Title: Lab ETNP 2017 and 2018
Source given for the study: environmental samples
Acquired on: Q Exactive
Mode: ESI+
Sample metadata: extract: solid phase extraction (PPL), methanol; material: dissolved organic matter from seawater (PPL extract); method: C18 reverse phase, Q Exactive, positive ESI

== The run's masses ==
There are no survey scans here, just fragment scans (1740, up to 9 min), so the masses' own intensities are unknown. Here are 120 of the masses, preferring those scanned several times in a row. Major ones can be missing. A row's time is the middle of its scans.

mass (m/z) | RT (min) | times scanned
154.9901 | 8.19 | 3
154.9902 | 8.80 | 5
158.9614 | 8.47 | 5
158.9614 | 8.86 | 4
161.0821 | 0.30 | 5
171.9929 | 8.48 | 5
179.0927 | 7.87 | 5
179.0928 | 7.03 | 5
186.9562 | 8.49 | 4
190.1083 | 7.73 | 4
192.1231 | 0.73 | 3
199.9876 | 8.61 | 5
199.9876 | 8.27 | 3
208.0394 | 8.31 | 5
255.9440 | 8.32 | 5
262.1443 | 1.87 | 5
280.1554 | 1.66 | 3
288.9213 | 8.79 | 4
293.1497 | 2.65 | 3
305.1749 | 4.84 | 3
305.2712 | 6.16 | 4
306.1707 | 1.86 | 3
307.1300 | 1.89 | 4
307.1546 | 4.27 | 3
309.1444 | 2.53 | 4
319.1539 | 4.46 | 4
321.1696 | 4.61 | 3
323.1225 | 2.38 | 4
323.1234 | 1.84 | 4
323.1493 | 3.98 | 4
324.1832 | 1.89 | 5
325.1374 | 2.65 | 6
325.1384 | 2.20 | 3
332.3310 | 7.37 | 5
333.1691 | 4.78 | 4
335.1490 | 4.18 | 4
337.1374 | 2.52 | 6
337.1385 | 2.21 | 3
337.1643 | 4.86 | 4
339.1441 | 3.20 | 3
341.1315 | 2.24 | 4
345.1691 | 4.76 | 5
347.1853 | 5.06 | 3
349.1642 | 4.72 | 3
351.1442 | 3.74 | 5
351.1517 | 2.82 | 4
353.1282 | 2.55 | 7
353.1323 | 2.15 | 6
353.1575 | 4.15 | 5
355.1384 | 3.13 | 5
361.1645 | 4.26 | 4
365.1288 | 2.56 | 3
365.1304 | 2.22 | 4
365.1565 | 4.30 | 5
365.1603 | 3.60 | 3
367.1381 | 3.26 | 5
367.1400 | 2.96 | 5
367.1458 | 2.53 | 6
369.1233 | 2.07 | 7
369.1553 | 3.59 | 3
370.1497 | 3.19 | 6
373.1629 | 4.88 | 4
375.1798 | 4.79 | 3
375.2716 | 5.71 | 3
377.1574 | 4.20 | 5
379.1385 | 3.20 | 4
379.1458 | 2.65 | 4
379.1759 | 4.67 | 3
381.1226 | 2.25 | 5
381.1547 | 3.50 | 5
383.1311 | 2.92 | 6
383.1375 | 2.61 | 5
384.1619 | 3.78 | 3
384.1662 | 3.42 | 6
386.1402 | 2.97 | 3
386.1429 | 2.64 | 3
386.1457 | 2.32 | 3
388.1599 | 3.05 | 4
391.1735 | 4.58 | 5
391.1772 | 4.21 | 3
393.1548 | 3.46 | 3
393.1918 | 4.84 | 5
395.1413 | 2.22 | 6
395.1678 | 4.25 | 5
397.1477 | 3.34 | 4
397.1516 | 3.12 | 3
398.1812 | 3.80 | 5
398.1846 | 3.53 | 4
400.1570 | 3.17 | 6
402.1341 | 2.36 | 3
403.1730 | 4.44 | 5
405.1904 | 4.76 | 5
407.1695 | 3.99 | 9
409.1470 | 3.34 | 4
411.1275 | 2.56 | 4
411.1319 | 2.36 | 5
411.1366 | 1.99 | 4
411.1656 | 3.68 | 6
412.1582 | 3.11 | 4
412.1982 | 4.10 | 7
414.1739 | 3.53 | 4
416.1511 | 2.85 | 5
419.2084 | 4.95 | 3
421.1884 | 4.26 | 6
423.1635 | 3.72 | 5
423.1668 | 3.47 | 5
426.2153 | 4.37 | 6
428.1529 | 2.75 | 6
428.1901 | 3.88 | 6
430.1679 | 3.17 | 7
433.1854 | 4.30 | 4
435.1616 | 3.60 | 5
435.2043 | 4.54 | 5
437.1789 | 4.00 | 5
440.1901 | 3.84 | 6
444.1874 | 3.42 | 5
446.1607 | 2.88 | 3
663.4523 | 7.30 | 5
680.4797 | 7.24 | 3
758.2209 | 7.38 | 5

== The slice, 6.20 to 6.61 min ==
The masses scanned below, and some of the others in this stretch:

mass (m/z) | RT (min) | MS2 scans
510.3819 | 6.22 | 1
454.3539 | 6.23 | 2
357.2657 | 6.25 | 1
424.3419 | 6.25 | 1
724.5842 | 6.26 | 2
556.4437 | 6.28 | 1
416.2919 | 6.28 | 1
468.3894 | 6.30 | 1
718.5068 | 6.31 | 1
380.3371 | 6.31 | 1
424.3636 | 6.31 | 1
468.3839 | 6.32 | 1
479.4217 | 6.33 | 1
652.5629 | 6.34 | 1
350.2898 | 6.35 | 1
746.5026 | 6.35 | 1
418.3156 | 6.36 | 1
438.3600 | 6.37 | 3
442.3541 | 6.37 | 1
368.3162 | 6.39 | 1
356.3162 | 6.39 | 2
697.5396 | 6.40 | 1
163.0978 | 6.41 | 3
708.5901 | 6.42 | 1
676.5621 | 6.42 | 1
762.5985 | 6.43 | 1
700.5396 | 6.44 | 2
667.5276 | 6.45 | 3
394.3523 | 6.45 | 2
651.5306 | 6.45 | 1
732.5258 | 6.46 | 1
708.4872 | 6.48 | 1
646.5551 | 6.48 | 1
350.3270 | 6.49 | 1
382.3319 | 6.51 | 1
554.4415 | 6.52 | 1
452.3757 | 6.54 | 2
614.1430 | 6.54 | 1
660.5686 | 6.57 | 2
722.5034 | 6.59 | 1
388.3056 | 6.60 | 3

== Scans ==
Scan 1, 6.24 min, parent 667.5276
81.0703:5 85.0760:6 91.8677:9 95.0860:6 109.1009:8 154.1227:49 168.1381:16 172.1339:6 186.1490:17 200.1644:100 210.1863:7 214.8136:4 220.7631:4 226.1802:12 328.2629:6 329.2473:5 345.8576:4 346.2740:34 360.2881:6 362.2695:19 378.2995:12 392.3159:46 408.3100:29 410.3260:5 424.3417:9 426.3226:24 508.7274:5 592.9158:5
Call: Low-mass fragments fit 168.1381 C10H18NO+, 154.1227 C9H16NO+, 109.1009 C8H13+, 95.0860 C7H11+, 85.0760 C4H9N2+, 81.0703 C6H9+.

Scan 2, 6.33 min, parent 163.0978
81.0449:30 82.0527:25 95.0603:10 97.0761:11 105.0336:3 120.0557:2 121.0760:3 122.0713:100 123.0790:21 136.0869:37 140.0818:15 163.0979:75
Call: Composition C8H11N4+; not identified further.
Fragment ions:
  81.0449 C4H5N2+ (loss of C4H6N2)
  95.0603 C5H7N2+ (loss of C3H4N2)
  97.0761 C5H9N2+ (loss of C3H2N2)
  122.0713 C6H8N3+ (loss of C2H3N)
  123.0790 C6H9N3+•
  136.0869 C7H10N3+ (loss of HCN)
  163.0979 C8H11N4+ (precursor)

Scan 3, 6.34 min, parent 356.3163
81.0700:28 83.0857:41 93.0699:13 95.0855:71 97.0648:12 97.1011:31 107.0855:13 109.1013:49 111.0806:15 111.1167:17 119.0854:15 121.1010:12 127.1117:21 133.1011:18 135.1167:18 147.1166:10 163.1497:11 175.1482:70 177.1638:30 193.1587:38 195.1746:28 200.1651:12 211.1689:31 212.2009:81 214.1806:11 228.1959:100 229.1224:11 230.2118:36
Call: Composition C21H42NO3+; not identified further.
Fragment ions:
  81.0700 C6H9+
  83.0857 C6H11+
  93.0699 C7H9+
  95.0855 C7H11+
  97.0648 C6H9O+
  97.1011 C7H13+
  107.0855 C8H11+
  109.1013 C8H13+
  111.0806 C7H11O+
  111.1167 C8H15+
  119.0854 C9H11+
  121.1010 C9H13+
  127.1117 C8H15O+
  133.1011 C10H13+
  135.1167 C10H15+
  147.1166 C11H15+
  175.1482 C13H19+
  177.1638 C13H21+
  193.1587 C13H21O+
  195.1746 C13H23O+
  200.1651 C11H22NO2+
  211.1689 C13H23O2+
  212.2009 C13H26NO+
  214.1806 C12H24NO2+
  228.1959 C13H26NO2+
  230.2118 C13H28NO2+

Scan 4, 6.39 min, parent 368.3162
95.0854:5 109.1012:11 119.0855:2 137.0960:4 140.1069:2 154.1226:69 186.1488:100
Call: Likely formula C22H41NO3 ([M+H]+, ion C22H42NO3+).
Fragment ions:
  95.0854 C7H11+
  109.1012 C8H13+
  154.1226 C9H16NO+
  186.1488 C10H20NO2+

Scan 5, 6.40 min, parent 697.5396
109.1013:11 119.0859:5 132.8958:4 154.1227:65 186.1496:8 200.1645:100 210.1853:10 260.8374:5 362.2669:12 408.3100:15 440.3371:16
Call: Low-mass fragments fit 154.1227 C9H16NO+, 109.1013 C8H13+.

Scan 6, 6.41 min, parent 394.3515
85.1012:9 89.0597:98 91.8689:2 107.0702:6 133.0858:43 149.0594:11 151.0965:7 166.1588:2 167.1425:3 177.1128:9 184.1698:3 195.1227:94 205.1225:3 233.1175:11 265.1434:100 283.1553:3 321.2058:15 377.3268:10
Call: Likely formula C21H44O5 ([M+NH4]+, ion C21H48NO5+). Class: Organooxygen compounds.
Fragment ions:
  85.1012 C6H13+
  107.0702 C4H11O3+
  151.0965 C6H15O4+
  195.1227 C8H19O5+
  377.3268 C21H45O5+ (loss of NH3)
Chance of each structure for C21H44O5 [M+NH4]+:
  2-[2-[2-(2-tridecoxyethoxy)ethoxy]ethoxy]ethanol, CCCCCCCCCCCCCOCCOCCOCCOCCO, p=27%
  something else, p=73%

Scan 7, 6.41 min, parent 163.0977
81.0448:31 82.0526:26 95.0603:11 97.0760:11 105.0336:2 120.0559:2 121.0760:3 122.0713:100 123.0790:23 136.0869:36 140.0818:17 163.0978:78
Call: Composition C8H11N4+; not identified further.
Fragment ions:
  81.0448 C4H5N2+ (loss of C4H6N2)
  95.0603 C5H7N2+ (loss of C3H4N2)
  97.0760 C5H9N2+ (loss of C3H2N2)
  122.0713 C6H8N3+ (loss of C2H3N)
  123.0790 C6H9N3+•
  136.0869 C7H10N3+ (loss of HCN)
  163.0978 C8H11N4+ (precursor)

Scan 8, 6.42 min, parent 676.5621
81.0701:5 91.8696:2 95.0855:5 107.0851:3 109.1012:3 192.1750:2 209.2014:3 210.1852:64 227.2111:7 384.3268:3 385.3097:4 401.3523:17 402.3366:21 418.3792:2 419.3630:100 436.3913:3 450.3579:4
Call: Ranked ion formulas (unconfirmed): C40H74N3O5+, score 0.52. Assuming C40H74N3O5+: assigned product ions: 450.3579 C27H48NO4+, 419.3630 C26H47N2O2+, 402.3366 C26H44NO2+, 401.3523 C26H45N2O+, 227.2111 C13H27N2O+, 210.1852 C13H24NO+, 95.0855 C7H11+, 81.0701 C6H9+.

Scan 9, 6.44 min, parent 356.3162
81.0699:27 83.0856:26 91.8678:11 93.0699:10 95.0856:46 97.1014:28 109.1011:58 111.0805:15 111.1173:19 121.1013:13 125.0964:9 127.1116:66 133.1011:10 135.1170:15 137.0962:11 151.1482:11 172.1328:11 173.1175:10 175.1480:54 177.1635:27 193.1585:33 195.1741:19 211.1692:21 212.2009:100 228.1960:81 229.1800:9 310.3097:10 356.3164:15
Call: Composition C21H42NO3+; not identified further.
Fragment ions:
  81.0699 C6H9+
  83.0856 C6H11+
  93.0699 C7H9+
  95.0856 C7H11+
  97.1014 C7H13+
  109.1011 C8H13+
  111.0805 C7H11O+
  111.1173 C8H15+
  121.1013 C9H13+
  125.0964 C8H13O+
  127.1116 C8H15O+
  133.1011 C10H13+
  135.1170 C10H15+
  137.0962 C9H13O+
  151.1482 C11H19+
  172.1328 C9H18NO2+
  173.1175 C9H17O3+
  175.1480 C13H19+
  177.1635 C13H21+
  193.1585 C13H21O+
  195.1741 C13H23O+
  211.1692 C13H23O2+
  212.2009 C13H26NO+
  228.1960 C13H26NO2+
  229.1800 C13H25O3+
  310.3097 C20H40NO+ (loss of CH2O2)
  356.3164 C21H42NO3+ (precursor)

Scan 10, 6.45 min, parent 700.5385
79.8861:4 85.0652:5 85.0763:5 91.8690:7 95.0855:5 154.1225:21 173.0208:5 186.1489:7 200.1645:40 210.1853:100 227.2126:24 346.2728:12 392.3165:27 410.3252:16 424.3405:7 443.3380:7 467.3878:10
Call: Low-mass fragments fit 154.1225 C9H16NO+, 95.0855 C7H11+, 85.0652 C5H9O+.

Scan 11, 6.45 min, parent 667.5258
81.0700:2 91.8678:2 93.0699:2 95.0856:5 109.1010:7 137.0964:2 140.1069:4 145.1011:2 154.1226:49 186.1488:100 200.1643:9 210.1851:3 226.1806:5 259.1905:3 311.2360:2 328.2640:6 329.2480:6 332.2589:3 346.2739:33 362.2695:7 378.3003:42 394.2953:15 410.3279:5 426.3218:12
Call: Ranked ion formulas (unconfirmed): C38H71N2O7+, score 0.66. Assuming C38H71N2O7+: assigned ions: 426.3218 C24H44NO5+, 410.3279 C24H44NO4+, 394.2953 C23H40NO4+, 378.3003 C23H40NO3+, 362.2695 C22H36NO3+, 346.2739 C22H36NO2+, 329.2480 C22H33O2+, 328.2640 C22H34NO+, 226.1806 C13H24NO2+, 200.1643 C11H22NO2+, 186.1488 C10H20NO2+, 154.1226 C9H16NO+, 109.1010 C8H13+, 95.0856 C7H11+.

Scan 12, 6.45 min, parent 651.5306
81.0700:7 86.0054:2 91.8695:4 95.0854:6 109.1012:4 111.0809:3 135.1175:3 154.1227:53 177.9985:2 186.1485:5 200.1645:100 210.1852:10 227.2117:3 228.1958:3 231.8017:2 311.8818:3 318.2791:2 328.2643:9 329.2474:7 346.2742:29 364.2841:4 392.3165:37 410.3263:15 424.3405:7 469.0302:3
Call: Ion formula probably C38H71N2O6+.
Fragment ions:
  81.0700 C6H9+
  95.0854 C7H11+
  154.1227 C9H16NO+
  186.1485 C10H20NO2+
  200.1645 C11H22NO2+
  210.1852 C13H24NO+
  328.2643 C22H34NO+
  329.2474 C22H33O2+
  346.2742 C22H36NO2+
  364.2841 C22H38NO3+
  392.3165 C24H42NO3+
  410.3263 C24H44NO4+

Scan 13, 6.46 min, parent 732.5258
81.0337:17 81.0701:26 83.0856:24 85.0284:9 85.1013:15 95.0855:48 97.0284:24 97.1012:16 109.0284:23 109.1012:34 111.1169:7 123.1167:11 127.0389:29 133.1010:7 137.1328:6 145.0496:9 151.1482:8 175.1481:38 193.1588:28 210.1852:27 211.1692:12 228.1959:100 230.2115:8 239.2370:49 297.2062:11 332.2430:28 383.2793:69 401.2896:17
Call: Ranked ion formulas (unconfirmed): C39H74NO11+, score 0.77. Assuming C39H74NO11+: assigned ions: 401.2896 C22H41O6+, 383.2793 C22H39O5+, 332.2430 C17H34NO5+, 297.2062 C17H29O4+, 239.2370 C16H31O+, 230.2115 C13H28NO2+, 228.1959 C13H26NO2+, 211.1692 C13H23O2+, 210.1852 C13H24NO+, 193.1588 C13H21O+, 175.1481 C13H19+, 151.1482 C11H19+, 145.0496 C6H9O4+, 137.1328 C10H17+, 133.1010 C10H13+, 127.0389 C6H7O3+, 123.1167 C9H15+, 111.1169 C8H15+, 109.1012 C8H13+, 109.0284 C6H5O2+, 97.1012 C7H13+, 97.0284 C5H5O2+, 95.0855 C7H11+, 85.1013 C6H13+, 85.0284 C4H5O2+, 83.0856 C6H11+, 81.0701 C6H9+, 81.0337 C5H5O+.

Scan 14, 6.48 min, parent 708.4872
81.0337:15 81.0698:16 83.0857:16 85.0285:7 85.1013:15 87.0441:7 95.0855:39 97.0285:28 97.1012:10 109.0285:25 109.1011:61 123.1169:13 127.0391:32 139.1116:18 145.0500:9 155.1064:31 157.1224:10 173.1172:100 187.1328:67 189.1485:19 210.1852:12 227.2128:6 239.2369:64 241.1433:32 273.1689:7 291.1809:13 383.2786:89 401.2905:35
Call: Ranked ion formulas (unconfirmed): C36H70NO12+, score 0.37. Low-mass fragments fit 173.1172 C9H17O3+, 157.1224 C9H17O2+, 155.1064 C9H15O2+, 139.1116 C9H15O+, 127.0391 C6H7O3+, 123.1169 C9H15+, 109.1011 C8H13+, 109.0285 C6H5O2+, 97.1012 C7H13+, 97.0285 C5H5O2+, 95.0855 C7H11+, 87.0441 C4H7O2+, 85.1013 C6H13+, 85.0285 C4H5O2+, 83.0857 C6H11+, 81.0698 C6H9+, 81.0337 C5H5O+.

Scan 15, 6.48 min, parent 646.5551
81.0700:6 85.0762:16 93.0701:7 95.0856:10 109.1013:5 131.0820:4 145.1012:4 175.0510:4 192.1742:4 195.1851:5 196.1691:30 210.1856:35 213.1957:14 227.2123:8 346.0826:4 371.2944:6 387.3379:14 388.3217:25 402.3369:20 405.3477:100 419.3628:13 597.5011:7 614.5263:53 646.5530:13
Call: Low-mass fragments fit 109.1013 C8H13+, 95.0856 C7H11+, 93.0701 C7H9+, 85.0762 C4H9N2+, 81.0700 C6H9+.

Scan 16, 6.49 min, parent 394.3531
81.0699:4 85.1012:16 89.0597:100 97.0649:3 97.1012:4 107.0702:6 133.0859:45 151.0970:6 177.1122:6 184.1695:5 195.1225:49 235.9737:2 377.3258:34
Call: Likely formula C21H44O5 ([M+NH4]+, ion C21H48NO5+).
Fragment ions:
  85.1012 C6H13+
  107.0702 C4H11O3+
  151.0970 C6H15O4+
  184.1695 C11H22NO+
  195.1225 C8H19O5+
  377.3258 C21H45O5+ (loss of NH3)
Chance of each structure for C21H44O5 [M+NH4]+:
  2-[2-[2-(2-tridecoxyethoxy)ethoxy]ethoxy]ethanol, CCCCCCCCCCCCCOCCOCCOCCOCCO, p=13%
  2-[2-[2-(2-tridecan-7-yloxyethoxy)ethoxy]ethoxy]ethanol, CCCCCCC(CCCCCC)OCCOCCOCCOCCO, p=6%
  CCCCCCCCCCCC(C)OCCOCCOCCOCCO (in silico), p=4%
  something else, p=77%

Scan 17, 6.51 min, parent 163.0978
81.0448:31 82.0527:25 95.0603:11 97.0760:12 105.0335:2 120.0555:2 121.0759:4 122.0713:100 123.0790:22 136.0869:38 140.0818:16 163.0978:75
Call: Composition C8H11N4+; not identified further.
Fragment ions:
  81.0448 C4H5N2+ (loss of C4H6N2)
  95.0603 C5H7N2+ (loss of C3H4N2)
  97.0760 C5H9N2+ (loss of C3H2N2)
  122.0713 C6H8N3+ (loss of C2H3N)
  123.0790 C6H9N3+•
  136.0869 C7H10N3+ (loss of HCN)
  163.0978 C8H11N4+ (precursor)

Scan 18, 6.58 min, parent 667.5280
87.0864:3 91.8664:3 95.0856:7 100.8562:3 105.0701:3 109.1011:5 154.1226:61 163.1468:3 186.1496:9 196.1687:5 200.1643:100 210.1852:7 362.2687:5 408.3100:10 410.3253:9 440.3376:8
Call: Low-mass fragments fit 154.1226 C9H16NO+, 95.0856 C7H11+.

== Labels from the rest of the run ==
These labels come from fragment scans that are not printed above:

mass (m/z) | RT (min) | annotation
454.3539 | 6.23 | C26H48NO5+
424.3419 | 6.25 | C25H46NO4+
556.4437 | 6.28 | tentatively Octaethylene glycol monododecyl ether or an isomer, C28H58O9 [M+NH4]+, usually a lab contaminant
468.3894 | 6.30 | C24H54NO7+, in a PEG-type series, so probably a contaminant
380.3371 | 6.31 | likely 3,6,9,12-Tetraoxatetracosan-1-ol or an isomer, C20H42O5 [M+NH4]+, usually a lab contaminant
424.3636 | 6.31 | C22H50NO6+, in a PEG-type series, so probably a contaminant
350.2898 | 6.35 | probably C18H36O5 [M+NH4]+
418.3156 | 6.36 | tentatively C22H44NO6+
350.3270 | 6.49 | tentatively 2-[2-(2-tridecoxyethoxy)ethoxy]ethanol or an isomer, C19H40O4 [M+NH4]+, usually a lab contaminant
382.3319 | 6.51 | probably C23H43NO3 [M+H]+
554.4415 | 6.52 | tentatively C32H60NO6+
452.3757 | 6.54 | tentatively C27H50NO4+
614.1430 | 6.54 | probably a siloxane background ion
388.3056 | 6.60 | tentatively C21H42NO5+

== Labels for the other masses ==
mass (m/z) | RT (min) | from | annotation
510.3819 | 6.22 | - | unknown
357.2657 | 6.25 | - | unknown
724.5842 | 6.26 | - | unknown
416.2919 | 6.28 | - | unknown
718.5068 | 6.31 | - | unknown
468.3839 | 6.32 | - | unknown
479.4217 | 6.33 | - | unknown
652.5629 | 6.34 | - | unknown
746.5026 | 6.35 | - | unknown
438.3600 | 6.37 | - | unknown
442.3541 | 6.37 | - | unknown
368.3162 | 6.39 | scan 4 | probably C22H41NO3 [M+H]+
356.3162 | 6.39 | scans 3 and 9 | C21H42NO3+
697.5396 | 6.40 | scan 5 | unknown
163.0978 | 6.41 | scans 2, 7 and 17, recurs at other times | C8H11N4+ (perhaps background, or a peak's tail)
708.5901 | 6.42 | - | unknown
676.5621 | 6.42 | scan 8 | unknown
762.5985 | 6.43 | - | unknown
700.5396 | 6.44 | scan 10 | unknown
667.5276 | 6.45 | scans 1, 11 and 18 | unknown
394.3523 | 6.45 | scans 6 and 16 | probably C21H44O5 [M+NH4]+
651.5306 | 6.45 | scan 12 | tentatively C38H71N2O6+
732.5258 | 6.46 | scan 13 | unknown
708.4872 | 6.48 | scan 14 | unknown
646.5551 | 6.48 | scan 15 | unknown
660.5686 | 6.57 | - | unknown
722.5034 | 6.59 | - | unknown